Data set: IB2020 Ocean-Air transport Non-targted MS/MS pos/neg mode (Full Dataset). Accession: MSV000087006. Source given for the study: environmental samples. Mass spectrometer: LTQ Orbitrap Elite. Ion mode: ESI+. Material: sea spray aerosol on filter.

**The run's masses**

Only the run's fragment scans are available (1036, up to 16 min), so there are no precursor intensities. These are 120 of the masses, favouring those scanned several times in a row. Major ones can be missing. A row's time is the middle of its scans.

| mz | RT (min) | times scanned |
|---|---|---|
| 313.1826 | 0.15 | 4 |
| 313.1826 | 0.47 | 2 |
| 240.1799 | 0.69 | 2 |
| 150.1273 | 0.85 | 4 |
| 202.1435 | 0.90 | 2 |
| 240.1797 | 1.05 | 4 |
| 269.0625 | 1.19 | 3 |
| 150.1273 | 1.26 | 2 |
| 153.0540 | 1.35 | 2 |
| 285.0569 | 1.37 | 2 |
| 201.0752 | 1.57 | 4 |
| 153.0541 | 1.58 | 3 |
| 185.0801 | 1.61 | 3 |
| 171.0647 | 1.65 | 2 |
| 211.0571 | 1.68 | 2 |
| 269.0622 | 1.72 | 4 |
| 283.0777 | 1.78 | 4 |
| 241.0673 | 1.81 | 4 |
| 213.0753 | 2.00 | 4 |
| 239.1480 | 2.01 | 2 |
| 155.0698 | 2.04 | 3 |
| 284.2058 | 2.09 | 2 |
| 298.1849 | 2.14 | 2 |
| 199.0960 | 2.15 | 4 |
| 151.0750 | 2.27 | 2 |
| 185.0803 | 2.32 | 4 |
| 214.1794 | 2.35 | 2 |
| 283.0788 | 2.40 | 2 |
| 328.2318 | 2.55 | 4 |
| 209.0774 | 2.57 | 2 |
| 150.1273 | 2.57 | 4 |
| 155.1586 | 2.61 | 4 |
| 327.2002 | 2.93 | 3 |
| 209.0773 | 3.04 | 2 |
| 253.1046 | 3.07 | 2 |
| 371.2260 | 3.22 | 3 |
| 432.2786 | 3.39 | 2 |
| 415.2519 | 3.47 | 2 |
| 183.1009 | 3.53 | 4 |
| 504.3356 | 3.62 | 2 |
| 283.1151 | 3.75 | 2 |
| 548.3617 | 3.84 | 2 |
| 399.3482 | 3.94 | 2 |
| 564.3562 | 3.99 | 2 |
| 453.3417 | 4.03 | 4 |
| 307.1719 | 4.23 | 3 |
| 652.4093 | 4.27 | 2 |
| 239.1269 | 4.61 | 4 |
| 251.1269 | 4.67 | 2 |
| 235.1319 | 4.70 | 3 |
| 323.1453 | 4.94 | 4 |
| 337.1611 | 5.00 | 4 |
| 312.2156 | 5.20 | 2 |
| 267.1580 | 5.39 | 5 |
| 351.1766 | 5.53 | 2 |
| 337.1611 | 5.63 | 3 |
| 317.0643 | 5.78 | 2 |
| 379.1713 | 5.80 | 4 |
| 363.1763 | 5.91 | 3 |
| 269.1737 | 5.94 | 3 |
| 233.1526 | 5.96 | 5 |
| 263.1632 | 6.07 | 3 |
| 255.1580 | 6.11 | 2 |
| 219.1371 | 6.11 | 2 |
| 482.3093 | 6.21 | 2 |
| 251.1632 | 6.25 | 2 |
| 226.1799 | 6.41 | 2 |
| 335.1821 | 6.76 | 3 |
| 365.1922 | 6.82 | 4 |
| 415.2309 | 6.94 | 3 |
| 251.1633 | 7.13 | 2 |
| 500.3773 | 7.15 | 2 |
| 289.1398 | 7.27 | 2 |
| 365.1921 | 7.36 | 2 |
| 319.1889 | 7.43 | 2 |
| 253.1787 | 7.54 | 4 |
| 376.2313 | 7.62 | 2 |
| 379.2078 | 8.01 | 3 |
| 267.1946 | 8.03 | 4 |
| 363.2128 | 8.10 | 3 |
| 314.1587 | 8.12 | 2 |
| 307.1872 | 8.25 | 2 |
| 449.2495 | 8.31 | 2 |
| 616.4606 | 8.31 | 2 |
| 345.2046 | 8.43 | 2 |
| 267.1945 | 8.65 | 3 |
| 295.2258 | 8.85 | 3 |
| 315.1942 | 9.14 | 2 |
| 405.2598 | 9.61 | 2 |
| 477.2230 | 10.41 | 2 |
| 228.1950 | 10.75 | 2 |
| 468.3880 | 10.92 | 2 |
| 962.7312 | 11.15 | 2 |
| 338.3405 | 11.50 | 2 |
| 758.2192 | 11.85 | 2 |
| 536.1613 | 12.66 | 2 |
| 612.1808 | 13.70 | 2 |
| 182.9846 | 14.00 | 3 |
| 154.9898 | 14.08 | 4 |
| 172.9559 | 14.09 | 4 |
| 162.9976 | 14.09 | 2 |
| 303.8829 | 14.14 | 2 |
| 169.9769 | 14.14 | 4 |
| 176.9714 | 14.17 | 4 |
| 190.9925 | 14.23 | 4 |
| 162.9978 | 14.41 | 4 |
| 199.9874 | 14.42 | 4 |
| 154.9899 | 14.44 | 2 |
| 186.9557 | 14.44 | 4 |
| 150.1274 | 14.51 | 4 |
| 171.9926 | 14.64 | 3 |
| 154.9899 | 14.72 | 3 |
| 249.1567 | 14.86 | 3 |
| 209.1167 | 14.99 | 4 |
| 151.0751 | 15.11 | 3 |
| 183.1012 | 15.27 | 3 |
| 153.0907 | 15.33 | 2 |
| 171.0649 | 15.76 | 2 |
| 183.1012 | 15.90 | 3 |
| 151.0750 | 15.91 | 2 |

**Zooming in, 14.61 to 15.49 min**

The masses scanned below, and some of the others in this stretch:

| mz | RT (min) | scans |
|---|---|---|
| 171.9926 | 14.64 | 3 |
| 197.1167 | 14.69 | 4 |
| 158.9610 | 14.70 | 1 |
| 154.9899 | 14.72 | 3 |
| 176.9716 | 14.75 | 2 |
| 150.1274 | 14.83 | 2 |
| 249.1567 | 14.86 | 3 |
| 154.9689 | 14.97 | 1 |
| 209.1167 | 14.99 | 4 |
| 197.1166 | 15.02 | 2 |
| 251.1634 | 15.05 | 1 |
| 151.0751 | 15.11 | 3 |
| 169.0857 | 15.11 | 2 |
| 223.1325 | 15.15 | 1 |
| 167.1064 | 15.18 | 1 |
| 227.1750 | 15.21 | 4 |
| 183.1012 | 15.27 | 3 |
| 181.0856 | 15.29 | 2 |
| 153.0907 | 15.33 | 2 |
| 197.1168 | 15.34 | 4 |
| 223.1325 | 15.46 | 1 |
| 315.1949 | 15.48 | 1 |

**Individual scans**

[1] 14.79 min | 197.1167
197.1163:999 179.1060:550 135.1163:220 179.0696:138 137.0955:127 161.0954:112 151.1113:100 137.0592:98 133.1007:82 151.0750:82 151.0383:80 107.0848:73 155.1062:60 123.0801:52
Likely Loliolide, CC1(C)CC(O)CC2(C)OC(=O)C=C12 or a close isomer (C11H16O3, [M+H]+).
Ranked candidates for C11H16O3 [M+H]+: Loliolide, CC1(C)CC(O)CC2(C)OC(=O)C=C12, p=0.42; something else, p=0.58
Peak formulas, by exact mass: m/z 197.1163 C11H17O3+ (precursor); m/z 179.1060 C11H15O2+ (loss of H2O); m/z 161.0954 C11H13O+ (loss of 2 H2O); m/z 155.1062 C9H15O2+ (loss of C2H2O); m/z 151.1113 C10H15O+ (loss of CH2O2); m/z 151.0750 C9H11O2+ (loss of C2H6O); m/z 137.0955 C9H13O+ (loss of C2H4O2); m/z 137.0592 C8H9O2+ (loss of C3H8O); m/z 135.1163 C10H15+ (loss of CH2O3); m/z 133.1007 C10H13+ (loss of CH2O2 + H2O); m/z 123.0801 C8H11O+ (loss of C3H6O2); m/z 107.0848 C8H11+ (loss of C3H6O3)

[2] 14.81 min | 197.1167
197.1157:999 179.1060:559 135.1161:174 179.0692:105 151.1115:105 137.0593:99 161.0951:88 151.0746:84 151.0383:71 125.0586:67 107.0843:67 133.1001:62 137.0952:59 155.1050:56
Likely Loliolide, CC1(C)CC(O)CC2(C)OC(=O)C=C12 or a close isomer (C11H16O3, [M+H]+).
Ranked candidates for C11H16O3 [M+H]+: Loliolide, CC1(C)CC(O)CC2(C)OC(=O)C=C12, p=0.43; something else, p=0.57
Peak formulas, by exact mass: m/z 197.1157 C11H17O3+ (precursor); m/z 179.1060 C11H15O2+ (loss of H2O); m/z 161.0951 C11H13O+ (loss of 2 H2O); m/z 155.1050 C9H15O2+ (loss of C2H2O); m/z 151.1115 C10H15O+ (loss of CH2O2); m/z 151.0746 C9H11O2+ (loss of C2H6O); m/z 137.0952 C9H13O+ (loss of C2H4O2); m/z 137.0593 C8H9O2+ (loss of C3H8O); m/z 135.1161 C10H15+ (loss of CH2O3); m/z 133.1001 C10H13+ (loss of CH2O2 + H2O); m/z 125.0586 C7H9O2+ (loss of C4H8O); m/z 107.0843 C8H11+ (loss of C3H6O3)

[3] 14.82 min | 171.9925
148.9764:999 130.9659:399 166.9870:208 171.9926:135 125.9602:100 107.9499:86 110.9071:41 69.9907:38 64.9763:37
Likely inorganic or metal-containing ion.

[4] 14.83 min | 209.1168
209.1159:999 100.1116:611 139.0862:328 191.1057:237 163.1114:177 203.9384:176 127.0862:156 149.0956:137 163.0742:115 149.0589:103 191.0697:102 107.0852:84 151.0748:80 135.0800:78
Ion formula probably C12H17O3+.

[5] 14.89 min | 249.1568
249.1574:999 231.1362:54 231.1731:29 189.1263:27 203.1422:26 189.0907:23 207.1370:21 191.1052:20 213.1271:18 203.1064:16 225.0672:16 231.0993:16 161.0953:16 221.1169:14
Ion formula probably C12H22N2NaO2+. This ion alone may not settle the call.

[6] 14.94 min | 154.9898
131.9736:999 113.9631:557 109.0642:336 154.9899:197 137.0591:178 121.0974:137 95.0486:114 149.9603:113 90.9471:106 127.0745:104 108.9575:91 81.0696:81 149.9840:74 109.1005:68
Likely inorganic or metal-containing ion.

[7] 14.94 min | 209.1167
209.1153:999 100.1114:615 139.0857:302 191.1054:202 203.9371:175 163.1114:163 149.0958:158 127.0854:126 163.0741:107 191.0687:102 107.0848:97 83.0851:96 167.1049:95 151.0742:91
Ion formula probably C12H17O3+.

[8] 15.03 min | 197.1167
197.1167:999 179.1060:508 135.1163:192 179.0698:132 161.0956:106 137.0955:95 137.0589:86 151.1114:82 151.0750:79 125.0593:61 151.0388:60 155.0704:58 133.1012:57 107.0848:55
Likely Loliolide, CC1(C)CC(O)CC2(C)OC(=O)C=C12 or a close isomer (C11H16O3, [M+H]+).
Ranked candidates for C11H16O3 [M+H]+: Loliolide, CC1(C)CC(O)CC2(C)OC(=O)C=C12, p=0.42; something else, p=0.58
Peak formulas, by exact mass: m/z 197.1167 C11H17O3+ (precursor); m/z 179.1060 C11H15O2+ (loss of H2O); m/z 161.0956 C11H13O+ (loss of 2 H2O); m/z 155.0704 C8H11O3+ (loss of C3H6); m/z 151.1114 C10H15O+ (loss of CH2O2); m/z 151.0750 C9H11O2+ (loss of C2H6O); m/z 137.0955 C9H13O+ (loss of C2H4O2); m/z 137.0589 C8H9O2+ (loss of C3H8O); m/z 135.1163 C10H15+ (loss of CH2O3); m/z 133.1012 C10H13+ (loss of CH2O2 + H2O); m/z 125.0593 C7H9O2+ (loss of C4H8O); m/z 107.0848 C8H11+ (loss of C3H6O3)

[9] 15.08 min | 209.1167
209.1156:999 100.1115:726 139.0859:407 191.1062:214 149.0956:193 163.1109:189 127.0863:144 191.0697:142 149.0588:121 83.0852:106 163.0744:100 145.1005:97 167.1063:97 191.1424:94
Ion formula probably C12H17O3+.

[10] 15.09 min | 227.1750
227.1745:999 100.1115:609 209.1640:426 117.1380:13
Tentatively 1,8-diazacyclotetradecane-2,7-dione, O=C1CCCCC(=O)NCCCCCCN1 (C12H22N2O2, [M+H]+).
Ranked candidates for C12H22N2O2 [M+H]+: 1,8-diazacyclotetradecane-2,7-dione, O=C1CCCCC(=O)NCCCCCCN1, p=0.64; something else, p=0.36
Peak formulas, by exact mass: m/z 227.1745 C12H23N2O2+ (precursor); m/z 209.1640 C12H21N2O+ (loss of H2O); m/z 100.1115 C6H14N+

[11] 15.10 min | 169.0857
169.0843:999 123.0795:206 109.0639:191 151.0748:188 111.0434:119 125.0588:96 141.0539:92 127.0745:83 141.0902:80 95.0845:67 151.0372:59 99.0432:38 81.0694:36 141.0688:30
Ion C9H13O3+, likely [M+H]+ of C9H12O3; structure open.
Ranked candidates for C9H12O3 [M+H]+: 3-methyl-2-(3-oxobutyl)-2H-furan-5-one, CC(=O)CCC1OC(=O)C=C1C, p=0.11; 3,5-dimethyl-5-(2-oxopropyl)furan-2-one, CC(=O)CC1(C)C=C(C)C(=O)O1, p=0.04; 8-oxaspiro[4.5]decane-7,9-dione, O=C1CC2(CCCC2)CC(=O)O1, p=0.03; something else, p=0.82
Peak formulas, by exact mass: m/z 169.0843 C9H13O3+ (precursor); m/z 151.0748 C9H11O2+ (loss of H2O); m/z 141.0902 C8H13O2+ (loss of CO); m/z 141.0539 C7H9O3+ (loss of C2H4); m/z 127.0745 C7H11O2+ (loss of C2H2O); m/z 125.0588 C7H9O2+ (loss of C2H4O); m/z 123.0795 C8H11O+ (loss of CH2O2); m/z 111.0434 C6H7O2+ (loss of C3H6O); m/z 109.0639 C7H9O+ (loss of C2H4O2); m/z 99.0432 C5H7O2+ (loss of C4H6O); m/z 95.0845 C7H11+ (loss of C2H2O3); m/z 81.0694 C6H9+ (loss of C3H4O3)

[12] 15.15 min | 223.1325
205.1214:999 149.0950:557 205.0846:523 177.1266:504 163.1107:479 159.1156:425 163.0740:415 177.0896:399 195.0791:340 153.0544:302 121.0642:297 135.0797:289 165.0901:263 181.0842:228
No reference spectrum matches. Formula: undetermined. Mass differences fit H2O to 205.1214, CH2O2 to 177.1266, C2H4O2 to 163.1107, CH2O2 + H2O to 159.1156. Low-mass fragments fit 163.1107 C11H15O+, 149.0950 C10H13O+, 135.0797 C9H11O+, 121.0642 C8H9O+.

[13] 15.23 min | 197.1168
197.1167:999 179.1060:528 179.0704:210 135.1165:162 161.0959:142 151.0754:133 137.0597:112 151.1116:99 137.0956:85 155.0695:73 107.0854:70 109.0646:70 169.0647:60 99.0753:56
Tentatively Loliolide, CC1(C)CC(O)CC2(C)OC(=O)C=C12 (C11H16O3, [M+H]+). This scan alone may not settle the call.
Ranked candidates for C11H16O3 [M+H]+: Loliolide, CC1(C)CC(O)CC2(C)OC(=O)C=C12, p=0.58; something else, p=0.42
Peak formulas, by exact mass: m/z 197.1167 C11H17O3+ (precursor); m/z 179.1060 C11H15O2+ (loss of H2O); m/z 161.0959 C11H13O+ (loss of 2 H2O); m/z 155.0695 C8H11O3+ (loss of C3H6); m/z 151.1116 C10H15O+ (loss of CH2O2); m/z 151.0754 C9H11O2+ (loss of C2H6O); m/z 137.0956 C9H13O+ (loss of C2H4O2); m/z 137.0597 C8H9O2+ (loss of C3H8O); m/z 135.1165 C10H15+ (loss of CH2O3); m/z 109.0646 C7H9O+ (loss of C4H8O2); m/z 107.0854 C8H11+ (loss of C3H6O3)

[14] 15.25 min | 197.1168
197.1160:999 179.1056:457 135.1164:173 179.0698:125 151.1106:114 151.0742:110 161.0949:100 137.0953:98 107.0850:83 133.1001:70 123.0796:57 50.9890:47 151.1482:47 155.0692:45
Likely Loliolide, CC1(C)CC(O)CC2(C)OC(=O)C=C12 or a close isomer (C11H16O3, [M+H]+).
Ranked candidates for C11H16O3 [M+H]+: Loliolide, CC1(C)CC(O)CC2(C)OC(=O)C=C12, p=0.42; something else, p=0.58
Peak formulas, by exact mass: m/z 197.1160 C11H17O3+ (precursor); m/z 179.1056 C11H15O2+ (loss of H2O); m/z 161.0949 C11H13O+ (loss of 2 H2O); m/z 155.0692 C8H11O3+ (loss of C3H6); m/z 151.1106 C10H15O+ (loss of CH2O2); m/z 151.0742 C9H11O2+ (loss of C2H6O); m/z 137.0953 C9H13O+ (loss of C2H4O2); m/z 135.1164 C10H15+ (loss of CH2O3); m/z 133.1001 C10H13+ (loss of CH2O2 + H2O); m/z 123.0796 C8H11O+ (loss of C3H6O2); m/z 107.0850 C8H11+ (loss of C3H6O3)

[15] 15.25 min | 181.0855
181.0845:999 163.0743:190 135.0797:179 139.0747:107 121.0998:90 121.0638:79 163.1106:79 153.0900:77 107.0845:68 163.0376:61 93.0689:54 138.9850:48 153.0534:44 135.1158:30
Ion C10H13O3+, likely [M+H]+ of C10H12O3; structure open.
Peak formulas, by exact mass: m/z 181.0845 C10H13O3+ (precursor); m/z 163.0743 C10H11O2+ (loss of H2O); m/z 153.0900 C9H13O2+ (loss of CO); m/z 153.0534 C8H9O3+ (loss of C2H4); m/z 139.0747 C8H11O2+ (loss of C2H2O); m/z 135.0797 C9H11O+ (loss of CH2O2); m/z 121.0638 C8H9O+ (loss of C2H4O2); m/z 107.0845 C8H11+ (loss of C2H2O3); m/z 93.0689 C7H9+ (loss of C3H4O3)

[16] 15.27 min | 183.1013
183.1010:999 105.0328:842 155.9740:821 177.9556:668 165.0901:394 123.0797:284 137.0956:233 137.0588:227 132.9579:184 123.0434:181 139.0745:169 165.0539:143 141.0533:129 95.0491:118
Ion C10H15O3+, likely [M+H]+ of C10H14O3; structure open.
Peak formulas, by exact mass: m/z 183.1010 C10H15O3+ (precursor); m/z 165.0901 C10H13O2+ (loss of H2O); m/z 141.0533 C7H9O3+ (loss of C3H6); m/z 139.0745 C8H11O2+ (loss of C2H4O); m/z 137.0956 C9H13O+ (loss of CH2O2); m/z 137.0588 C8H9O2+ (loss of C2H6O); m/z 123.0797 C8H11O+ (loss of C2H4O2); m/z 123.0434 C7H7O2+ (loss of C3H8O); m/z 105.0328 C7H5O+; m/z 95.0491 C6H7O+ (loss of C4H8O2)

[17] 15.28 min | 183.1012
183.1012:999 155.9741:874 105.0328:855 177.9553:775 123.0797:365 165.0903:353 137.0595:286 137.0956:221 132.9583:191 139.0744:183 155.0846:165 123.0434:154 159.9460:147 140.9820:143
Ion C10H15O3+, likely [M+H]+ of C10H14O3; structure open.
Peak formulas, by exact mass: m/z 183.1012 C10H15O3+ (precursor); m/z 165.0903 C10H13O2+ (loss of H2O); m/z 139.0744 C8H11O2+ (loss of C2H4O); m/z 137.0956 C9H13O+ (loss of CH2O2); m/z 137.0595 C8H9O2+ (loss of C2H6O); m/z 123.0797 C8H11O+ (loss of C2H4O2); m/z 123.0434 C7H7O2+ (loss of C3H8O); m/z 105.0328 C7H5O+

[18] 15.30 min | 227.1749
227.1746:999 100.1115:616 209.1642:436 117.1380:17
Tentatively 1,8-diazacyclotetradecane-2,7-dione, O=C1CCCCC(=O)NCCCCCCN1 (C12H22N2O2, [M+H]+).
Ranked candidates for C12H22N2O2 [M+H]+: 1,8-diazacyclotetradecane-2,7-dione, O=C1CCCCC(=O)NCCCCCCN1, p=0.65; something else, p=0.35
Peak formulas, by exact mass: m/z 227.1746 C12H23N2O2+ (precursor); m/z 209.1642 C12H21N2O+ (loss of H2O); m/z 100.1115 C6H14N+

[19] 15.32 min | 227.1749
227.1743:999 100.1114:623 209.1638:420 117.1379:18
Tentatively 1,8-diazacyclotetradecane-2,7-dione, O=C1CCCCC(=O)NCCCCCCN1 (C12H22N2O2, [M+H]+).
Ranked candidates for C12H22N2O2 [M+H]+: 1,8-diazacyclotetradecane-2,7-dione, O=C1CCCCC(=O)NCCCCCCN1, p=0.65; something else, p=0.35
Peak formulas, by exact mass: m/z 227.1743 C12H23N2O2+ (precursor); m/z 209.1638 C12H21N2O+ (loss of H2O); m/z 100.1114 C6H14N+

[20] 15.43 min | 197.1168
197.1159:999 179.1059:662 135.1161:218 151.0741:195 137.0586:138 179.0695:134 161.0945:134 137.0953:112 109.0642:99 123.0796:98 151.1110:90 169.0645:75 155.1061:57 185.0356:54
Likely Loliolide, CC1(C)CC(O)CC2(C)OC(=O)C=C12 or a close isomer (C11H16O3, [M+H]+).
Ranked candidates for C11H16O3 [M+H]+: Loliolide, CC1(C)CC(O)CC2(C)OC(=O)C=C12, p=0.43; something else, p=0.57
Peak formulas, by exact mass: m/z 197.1159 C11H17O3+ (precursor); m/z 179.1059 C11H15O2+ (loss of H2O); m/z 161.0945 C11H13O+ (loss of 2 H2O); m/z 155.1061 C9H15O2+ (loss of C2H2O); m/z 151.1110 C10H15O+ (loss of CH2O2); m/z 151.0741 C9H11O2+ (loss of C2H6O); m/z 137.0953 C9H13O+ (loss of C2H4O2); m/z 137.0586 C8H9O2+ (loss of C3H8O); m/z 135.1161 C10H15+ (loss of CH2O3); m/z 123.0796 C8H11O+ (loss of C3H6O2); m/z 109.0642 C7H9O+ (loss of C4H8O2)

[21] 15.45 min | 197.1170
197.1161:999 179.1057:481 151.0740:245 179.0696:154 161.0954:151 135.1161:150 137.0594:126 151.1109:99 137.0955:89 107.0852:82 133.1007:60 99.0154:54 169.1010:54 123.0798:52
Likely Loliolide, CC1(C)CC(O)CC2(C)OC(=O)C=C12 or a close isomer (C11H16O3, [M+H]+).
Ranked candidates for C11H16O3 [M+H]+: Loliolide, CC1(C)CC(O)CC2(C)OC(=O)C=C12, p=0.43; something else, p=0.57
Peak formulas, by exact mass: m/z 197.1161 C11H17O3+ (precursor); m/z 179.1057 C11H15O2+ (loss of H2O); m/z 161.0954 C11H13O+ (loss of 2 H2O); m/z 151.1109 C10H15O+ (loss of CH2O2); m/z 151.0740 C9H11O2+ (loss of C2H6O); m/z 137.0955 C9H13O+ (loss of C2H4O2); m/z 137.0594 C8H9O2+ (loss of C3H8O); m/z 135.1161 C10H15+ (loss of CH2O3); m/z 133.1007 C10H13+ (loss of CH2O2 + H2O); m/z 123.0798 C8H11O+ (loss of C3H6O2); m/z 107.0852 C8H11+ (loss of C3H6O3)

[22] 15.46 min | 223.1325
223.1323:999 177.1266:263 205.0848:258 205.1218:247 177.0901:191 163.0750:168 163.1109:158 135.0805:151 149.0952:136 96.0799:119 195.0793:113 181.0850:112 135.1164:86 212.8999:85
Ion formula probably C13H19O3+.
Ranked candidates for C13H18O3 [M+H]+: COC1=C2C3CCCC3(O)CC2(C)CC1=O, p=0.11; CC1=C2CC(C(=O)O)CCC(C)C2CC1=O, p=0.05; something else, p=0.84
Peak formulas, by exact mass: m/z 223.1323 C13H19O3+ (precursor); m/z 205.1218 C13H17O2+ (loss of H2O); m/z 181.0850 C10H13O3+ (loss of C3H6); m/z 177.1266 C12H17O+ (loss of CH2O2); m/z 177.0901 C11H13O2+ (loss of C2H6O); m/z 163.1109 C11H15O+ (loss of C2H4O2); m/z 163.0750 C10H11O2+ (loss of C3H8O); m/z 149.0952 C10H13O+ (loss of C3H6O2); m/z 135.1164 C10H15+ (loss of C3H4O3); m/z 135.0805 C9H11O+ (loss of C4H8O2)

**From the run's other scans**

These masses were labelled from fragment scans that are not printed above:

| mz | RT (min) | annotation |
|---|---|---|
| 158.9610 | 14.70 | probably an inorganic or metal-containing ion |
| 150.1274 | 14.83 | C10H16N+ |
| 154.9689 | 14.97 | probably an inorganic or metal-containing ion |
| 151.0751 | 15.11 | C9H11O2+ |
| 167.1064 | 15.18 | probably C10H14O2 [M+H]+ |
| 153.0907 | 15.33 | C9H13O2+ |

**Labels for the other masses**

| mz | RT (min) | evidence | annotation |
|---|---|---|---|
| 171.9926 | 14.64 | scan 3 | probably an inorganic or metal-containing ion |
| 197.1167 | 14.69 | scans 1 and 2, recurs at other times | likely Loliolide or an isomer, C11H16O3 [M+H]+ (perhaps background, or a peak's tail) |
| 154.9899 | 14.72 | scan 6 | probably an inorganic or metal-containing ion |
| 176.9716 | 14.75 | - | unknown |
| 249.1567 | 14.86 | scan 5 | tentatively C12H22N2NaO2+ |
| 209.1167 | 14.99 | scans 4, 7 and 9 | tentatively C12H17O3+ |
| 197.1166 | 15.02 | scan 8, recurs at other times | likely Loliolide or an isomer, C11H16O3 [M+H]+ (perhaps background, or a peak's tail) |
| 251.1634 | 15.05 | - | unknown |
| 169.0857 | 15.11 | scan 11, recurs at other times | probably C9H12O3 [M+H]+ (perhaps background, or a peak's tail) |
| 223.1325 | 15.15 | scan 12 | unknown |
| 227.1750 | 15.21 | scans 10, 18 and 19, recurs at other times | tentatively 1,8-diazacyclotetradecane-2,7-dione, C12H22N2O2 [M+H]+, usually a lab contaminant (perhaps background, or a peak's tail) |
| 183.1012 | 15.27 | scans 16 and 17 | probably C10H14O3 [M+H]+ |
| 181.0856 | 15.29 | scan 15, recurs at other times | probably C10H12O3 [M+H]+ (perhaps background, or a peak's tail) |
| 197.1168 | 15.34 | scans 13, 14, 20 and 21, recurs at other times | likely Loliolide or an isomer, C11H16O3 [M+H]+ (perhaps background, or a peak's tail) |
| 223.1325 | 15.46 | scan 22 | tentatively C13H19O3+ |
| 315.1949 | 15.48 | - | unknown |